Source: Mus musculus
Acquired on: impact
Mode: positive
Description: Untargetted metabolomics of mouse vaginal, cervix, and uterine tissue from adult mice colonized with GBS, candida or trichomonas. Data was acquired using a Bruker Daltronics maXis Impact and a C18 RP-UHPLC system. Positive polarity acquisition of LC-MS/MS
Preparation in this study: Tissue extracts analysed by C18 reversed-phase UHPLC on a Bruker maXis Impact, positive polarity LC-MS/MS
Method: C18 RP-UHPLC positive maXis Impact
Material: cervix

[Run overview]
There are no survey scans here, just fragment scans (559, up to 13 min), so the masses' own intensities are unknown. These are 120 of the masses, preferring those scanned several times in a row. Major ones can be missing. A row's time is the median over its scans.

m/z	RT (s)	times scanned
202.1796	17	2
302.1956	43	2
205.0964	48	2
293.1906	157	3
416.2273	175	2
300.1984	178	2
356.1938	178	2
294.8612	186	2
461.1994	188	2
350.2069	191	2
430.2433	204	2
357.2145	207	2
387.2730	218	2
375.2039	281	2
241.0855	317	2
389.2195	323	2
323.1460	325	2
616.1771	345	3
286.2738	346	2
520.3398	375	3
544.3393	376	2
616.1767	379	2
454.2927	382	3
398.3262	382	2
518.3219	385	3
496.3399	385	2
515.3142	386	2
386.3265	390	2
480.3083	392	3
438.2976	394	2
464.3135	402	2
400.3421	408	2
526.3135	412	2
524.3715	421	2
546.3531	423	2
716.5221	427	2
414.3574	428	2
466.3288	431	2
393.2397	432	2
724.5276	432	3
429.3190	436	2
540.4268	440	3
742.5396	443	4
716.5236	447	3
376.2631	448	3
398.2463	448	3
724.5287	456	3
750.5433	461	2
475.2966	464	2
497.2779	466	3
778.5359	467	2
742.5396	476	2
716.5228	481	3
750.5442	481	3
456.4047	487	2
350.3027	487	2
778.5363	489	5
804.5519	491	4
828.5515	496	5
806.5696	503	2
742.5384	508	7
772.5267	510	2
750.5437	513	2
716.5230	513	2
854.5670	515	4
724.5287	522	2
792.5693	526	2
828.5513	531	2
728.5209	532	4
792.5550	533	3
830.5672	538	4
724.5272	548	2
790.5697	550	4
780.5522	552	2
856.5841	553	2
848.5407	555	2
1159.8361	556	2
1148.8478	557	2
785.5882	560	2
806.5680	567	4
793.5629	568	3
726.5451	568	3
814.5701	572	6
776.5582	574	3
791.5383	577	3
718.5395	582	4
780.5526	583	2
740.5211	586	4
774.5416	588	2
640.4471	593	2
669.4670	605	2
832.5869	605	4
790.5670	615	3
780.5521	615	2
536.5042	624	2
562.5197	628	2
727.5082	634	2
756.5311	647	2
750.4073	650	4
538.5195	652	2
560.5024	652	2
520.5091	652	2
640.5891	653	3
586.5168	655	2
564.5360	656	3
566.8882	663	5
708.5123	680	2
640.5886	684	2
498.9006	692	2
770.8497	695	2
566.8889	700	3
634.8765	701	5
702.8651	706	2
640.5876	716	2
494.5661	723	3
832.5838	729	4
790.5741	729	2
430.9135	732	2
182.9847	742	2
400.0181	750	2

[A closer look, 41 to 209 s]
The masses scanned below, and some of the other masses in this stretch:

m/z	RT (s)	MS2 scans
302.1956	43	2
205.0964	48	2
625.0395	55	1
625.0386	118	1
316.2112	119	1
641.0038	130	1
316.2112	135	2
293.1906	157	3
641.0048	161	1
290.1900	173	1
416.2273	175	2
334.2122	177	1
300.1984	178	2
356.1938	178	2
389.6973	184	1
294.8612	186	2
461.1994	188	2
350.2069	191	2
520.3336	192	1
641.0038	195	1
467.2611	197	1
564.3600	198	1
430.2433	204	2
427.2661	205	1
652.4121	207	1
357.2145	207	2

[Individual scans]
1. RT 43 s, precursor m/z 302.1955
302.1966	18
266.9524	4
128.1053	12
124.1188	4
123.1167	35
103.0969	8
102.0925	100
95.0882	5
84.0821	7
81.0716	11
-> Tentative composition C15H28NO5+. This scan alone may not settle the call.

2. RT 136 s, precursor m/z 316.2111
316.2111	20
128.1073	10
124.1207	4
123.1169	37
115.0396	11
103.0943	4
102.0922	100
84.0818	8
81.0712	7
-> Likely formula C16H29NO5 ([M+H]+, ion C16H30NO5+). This scan alone may not settle the call. (p = 0.84).
Candidates for C16H29NO5 [M+H]+, with the chance of each:
COC(=O)CCC(=O)OCCN1C(C)(C)CC(O)CC1(C)C 8%
CC1(C)CC(OC(=O)CCCC(=O)O)CC(C)(C)N1CCO (in silico) 3%
COC(=O)CCC(=O)OC1CC(C)(C)N(CCO)C(C)(C)C1 (in silico) 3%
none of these 86%
Annotated peaks:
102.0922 = C5H12NO+
115.0396 = C5H7O3+
123.1169 = C9H15+
128.1073 = C7H14NO+
316.2111 = precursor

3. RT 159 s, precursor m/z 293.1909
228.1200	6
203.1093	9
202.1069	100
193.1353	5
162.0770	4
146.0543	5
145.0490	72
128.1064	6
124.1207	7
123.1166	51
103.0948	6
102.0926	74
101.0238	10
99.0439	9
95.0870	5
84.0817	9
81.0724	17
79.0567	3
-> Fragments with one fitting formula: 123.1166 C9H15+.

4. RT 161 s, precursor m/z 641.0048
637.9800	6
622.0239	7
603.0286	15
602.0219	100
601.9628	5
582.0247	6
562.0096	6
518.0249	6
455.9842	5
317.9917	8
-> Reads as inorganic or metal-containing ion. This scan alone may not settle the call. (p = 0.63)

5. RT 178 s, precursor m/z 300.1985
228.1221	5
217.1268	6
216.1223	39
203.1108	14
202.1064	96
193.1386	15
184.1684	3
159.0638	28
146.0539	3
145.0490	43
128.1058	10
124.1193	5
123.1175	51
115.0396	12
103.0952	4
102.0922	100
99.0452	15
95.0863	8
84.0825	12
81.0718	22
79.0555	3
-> Reads as magnesium adduct ion (MgC12H31NO4Na+). (p = 0.56)

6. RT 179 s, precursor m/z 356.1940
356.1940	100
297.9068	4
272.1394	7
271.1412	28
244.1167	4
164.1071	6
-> Likely formula C18H27N3O3 ([M+Na]+, ion C18H27N3NaO3+). This ion alone may not settle the call. (p = 0.84).
Annotated peaks:
164.1071 = C10H14NO+
271.1412 = C14H20N2NaO2+ loss of C4H7NO
356.1940 = precursor

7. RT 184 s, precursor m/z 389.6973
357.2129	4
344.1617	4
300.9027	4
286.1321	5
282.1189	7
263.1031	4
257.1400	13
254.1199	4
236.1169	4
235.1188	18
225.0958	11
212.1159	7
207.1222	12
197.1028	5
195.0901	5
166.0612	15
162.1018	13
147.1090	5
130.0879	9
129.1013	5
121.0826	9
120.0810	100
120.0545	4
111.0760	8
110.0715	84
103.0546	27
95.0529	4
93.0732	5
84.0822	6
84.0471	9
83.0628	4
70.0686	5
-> Fragments with one fitting formula: 162.1018 C9H12N3+, 120.0810 C8H10N+, 103.0546 C8H7+. Commonly read as 120.0810 (phenylalanine immonium), though other structures fit.

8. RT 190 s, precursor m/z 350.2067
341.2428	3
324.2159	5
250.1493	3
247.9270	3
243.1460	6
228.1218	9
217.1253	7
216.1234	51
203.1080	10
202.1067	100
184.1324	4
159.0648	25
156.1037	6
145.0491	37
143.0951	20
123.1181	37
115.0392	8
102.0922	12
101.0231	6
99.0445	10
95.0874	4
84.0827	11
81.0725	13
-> Likely formula C18H27N3O4 ([M+H]+, ion C18H28N3O4+). This scan alone may not settle the call. (p = 0.74).
Candidates for C18H27N3O4 [M+H]+, with the chance of each:
Leu-Ala-Phe, CC(C)CC(N)C(=O)NC(C)C(=O)NC(Cc1ccccc1)C(=O)O 6%
Phe-Ala-Ile, CCC(C)C(NC(=O)C(C)NC(=O)C(N)Cc1ccccc1)C(=O)O 6%
Phe-Ile-Ala, CCC(C)C(NC(=O)C(N)Cc1ccccc1)C(=O)NC(C)C(=O)O 4%
Ala-Phe-Leu, CC(C)CC(NC(=O)C(Cc1ccccc1)NC(=O)C(C)N)C(=O)O 4%
Phe-Leu-Ala, CC(C)CC(NC(=O)C(N)Cc1ccccc1)C(=O)NC(C)C(=O)O 4%
none of these 76%
Annotated peaks:
99.0445 = C5H7O2+
101.0231 = C4H5O3+
102.0922 = C5H12NO+
115.0392 = C5H7O3+
145.0491 = C6H9O4+
159.0648 = C7H11O4+
202.1067 = C9H16NO4+
216.1234 = C10H18NO4+
228.1218 = C11H18NO4+

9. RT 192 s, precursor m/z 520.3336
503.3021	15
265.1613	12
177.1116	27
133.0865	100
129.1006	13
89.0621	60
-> Tentatively undecaethylene glycol, OCCOCCOCCOCCOCCOCCOCCOCCOCCOCCOCCO (C22H46O12, [M+NH4]+). This scan alone may not settle the call. (p = 0.55).
Candidates for C22H46O12 [M+NH4]+, with the chance of each:
undecaethylene glycol, OCCOCCOCCOCCOCCOCCOCCOCCOCCOCCOCCO 55%
CCOC(O)COCCOCCOCCOCCOCCOCCOCCOCCOCCO 3%
none of these 42%
Annotated peaks:
133.0865 = C6H13O3+
177.1116 = C8H17O4+

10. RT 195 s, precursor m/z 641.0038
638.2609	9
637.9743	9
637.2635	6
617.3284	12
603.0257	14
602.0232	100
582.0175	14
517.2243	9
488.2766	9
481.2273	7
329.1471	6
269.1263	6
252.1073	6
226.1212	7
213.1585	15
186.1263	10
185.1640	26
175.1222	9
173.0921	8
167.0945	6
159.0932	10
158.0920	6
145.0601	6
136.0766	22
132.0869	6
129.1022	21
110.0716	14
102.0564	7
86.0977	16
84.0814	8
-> Fragments with one fitting formula: 173.0921 C7H13N2O3+, 158.0920 C6H12N3O2+, 145.0601 C5H9N2O3+, 129.1022 C6H13N2O+, 84.0814 C5H10N+.

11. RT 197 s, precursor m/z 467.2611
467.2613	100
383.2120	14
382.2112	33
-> Likely formula C24H36N4O4 ([M+Na]+, ion C24H36N4NaO4+). (p = 0.80).
Candidates for C24H36N4O4 [M+Na]+, with the chance of each:
CC(C)NC(=O)N1CCC(CC(=O)O)C(CCN2CC3CC(C2)c2cccc(=O)n2C3)C1 14%
CCCNC(=O)N(C)CC1Oc2ncc(C3=CCCC3)cc2C(=O)N(C(C)CO)CC1C 6%
none of these 80%

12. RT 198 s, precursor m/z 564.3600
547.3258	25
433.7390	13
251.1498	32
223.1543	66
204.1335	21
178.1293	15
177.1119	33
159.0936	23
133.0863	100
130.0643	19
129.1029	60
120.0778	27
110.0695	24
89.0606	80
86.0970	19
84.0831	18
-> Likely dodecaethylene glycol, OCCOCCOCCOCCOCCOCCOCCOCCOCCOCCOCCOCCO (C24H50O13, [M+NH4]+). (p = 0.78). Class: Organooxygen compounds.
Candidates for C24H50O13 [M+NH4]+, with the chance of each:
dodecaethylene glycol, OCCOCCOCCOCCOCCOCCOCCOCCOCCOCCOCCOCCO 78%
none of these 22%
Annotated peaks:
89.0606 = C4H9O2+ (*CCOCCO)
133.0863 = C6H13O3+ (*CCOCCOCCO)
177.1119 = C8H17O4+ (*CCOCCOCCOCCO)
223.1543 = C10H23O5+ (*CCOCCOCCOCCOCCO)
251.1498 = C11H23O6+ (*COCCOCCOCCOCCOCCO)

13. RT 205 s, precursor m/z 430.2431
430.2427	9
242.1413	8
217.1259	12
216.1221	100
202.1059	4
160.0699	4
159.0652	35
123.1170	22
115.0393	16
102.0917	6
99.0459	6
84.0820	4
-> Likely COC(=O)CCC(=O)OCCN1C(C)(C)CC(OC(=O)CCC(=O)OC)CC1(C)C (C21H35NO8, [M+H]+). (p = 0.78). Class: Carboxylic acids and derivatives.
Candidates for C21H35NO8 [M+H]+, with the chance of each:
COC(=O)CCC(=O)OCCN1C(C)(C)CC(OC(=O)CCC(=O)OC)CC1(C)C 78%
none of these 22%
Annotated peaks:
102.0917 = C5H12NO+
115.0393 = C5H7O3+ (*C(=O)CCC(=O)OC)
123.1170 = C9H15+
159.0652 = C7H11O4+ (*CCOC(=O)CCC(=O)OC)
216.1221 = C10H18NO4+
430.2427 = precursor

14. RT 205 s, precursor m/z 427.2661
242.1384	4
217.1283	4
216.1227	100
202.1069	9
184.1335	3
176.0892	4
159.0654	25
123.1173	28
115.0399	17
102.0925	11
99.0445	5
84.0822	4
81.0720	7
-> Fragments with one fitting formula: 123.1173 C9H15+, 99.0445 C5H7O2+.

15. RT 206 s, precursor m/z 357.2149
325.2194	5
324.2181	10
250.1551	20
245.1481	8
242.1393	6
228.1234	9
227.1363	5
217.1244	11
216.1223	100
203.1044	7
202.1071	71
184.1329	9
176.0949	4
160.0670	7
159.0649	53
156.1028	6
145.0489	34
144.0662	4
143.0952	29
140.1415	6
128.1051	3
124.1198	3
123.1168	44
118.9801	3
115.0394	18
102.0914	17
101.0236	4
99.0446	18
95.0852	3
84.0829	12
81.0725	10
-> Reads as magnesium adduct ion (MgC17H34N2O2Cl+). (p = 0.51)

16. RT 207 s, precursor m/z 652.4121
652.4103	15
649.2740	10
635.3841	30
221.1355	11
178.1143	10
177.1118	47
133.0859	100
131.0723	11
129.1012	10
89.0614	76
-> Likely HO-PEG14-OH, OCCOCCOCCOCCOCCOCCOCCOCCOCCOCCOCCOCCOCCOCCO (C28H58O15, [M+NH4]+). (p = 0.84). Class: Organooxygen compounds.
Candidates for C28H58O15 [M+NH4]+, with the chance of each:
HO-PEG14-OH, OCCOCCOCCOCCOCCOCCOCCOCCOCCOCCOCCOCCOCCOCCO 84%
none of these 16%
Annotated peaks:
133.0859 = C6H13O3+ (*CCOCCOCCO)
177.1118 = C8H17O4+ (*CCOCCOCCOCCO)
635.3841 = C28H59O15+ loss of NH3
652.4103 = precursor

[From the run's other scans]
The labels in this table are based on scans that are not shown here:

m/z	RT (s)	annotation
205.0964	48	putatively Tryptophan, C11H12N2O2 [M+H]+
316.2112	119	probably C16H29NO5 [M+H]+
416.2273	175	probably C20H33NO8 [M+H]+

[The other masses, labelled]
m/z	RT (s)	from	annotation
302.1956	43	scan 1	tentatively C15H28NO5+
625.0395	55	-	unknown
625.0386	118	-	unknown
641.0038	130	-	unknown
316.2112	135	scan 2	probably C16H29NO5 [M+H]+
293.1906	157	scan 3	unknown
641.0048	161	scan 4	probably an inorganic or metal-containing ion
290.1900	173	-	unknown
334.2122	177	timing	probably [M+H]+ of the molecule that gives 356.1938 (C18H27N3O3)
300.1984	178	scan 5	probably a magnesium adduct ion
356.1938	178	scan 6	probably C18H27N3O3 [M+Na]+
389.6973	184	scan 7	unknown
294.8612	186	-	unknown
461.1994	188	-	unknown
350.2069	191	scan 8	probably C18H27N3O4 [M+H]+
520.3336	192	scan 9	tentatively undecaethylene glycol, C22H46O12 [M+NH4]+, usually a lab contaminant
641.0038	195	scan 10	unknown
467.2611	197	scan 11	probably C24H36N4O4 [M+Na]+
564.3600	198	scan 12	likely dodecaethylene glycol, C24H50O13 [M+NH4]+, usually a lab contaminant
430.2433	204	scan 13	likely COC(=O)CCC(=O)OCCN1C(C)(C)CC(OC(=O)CCC(=O)OC)CC1(C)C, C21H35NO8 [M+H]+, usually a lab contaminant
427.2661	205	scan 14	unknown
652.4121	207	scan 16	likely HO-PEG14-OH, C28H58O15 [M+NH4]+, usually a lab contaminant
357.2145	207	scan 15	probably a magnesium adduct ion

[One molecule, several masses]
- At 178 s, 2 masses probably come from one molecule, C18H27N3O3: 356.1938 [M+Na]+ and 334.2122 [M+H]+.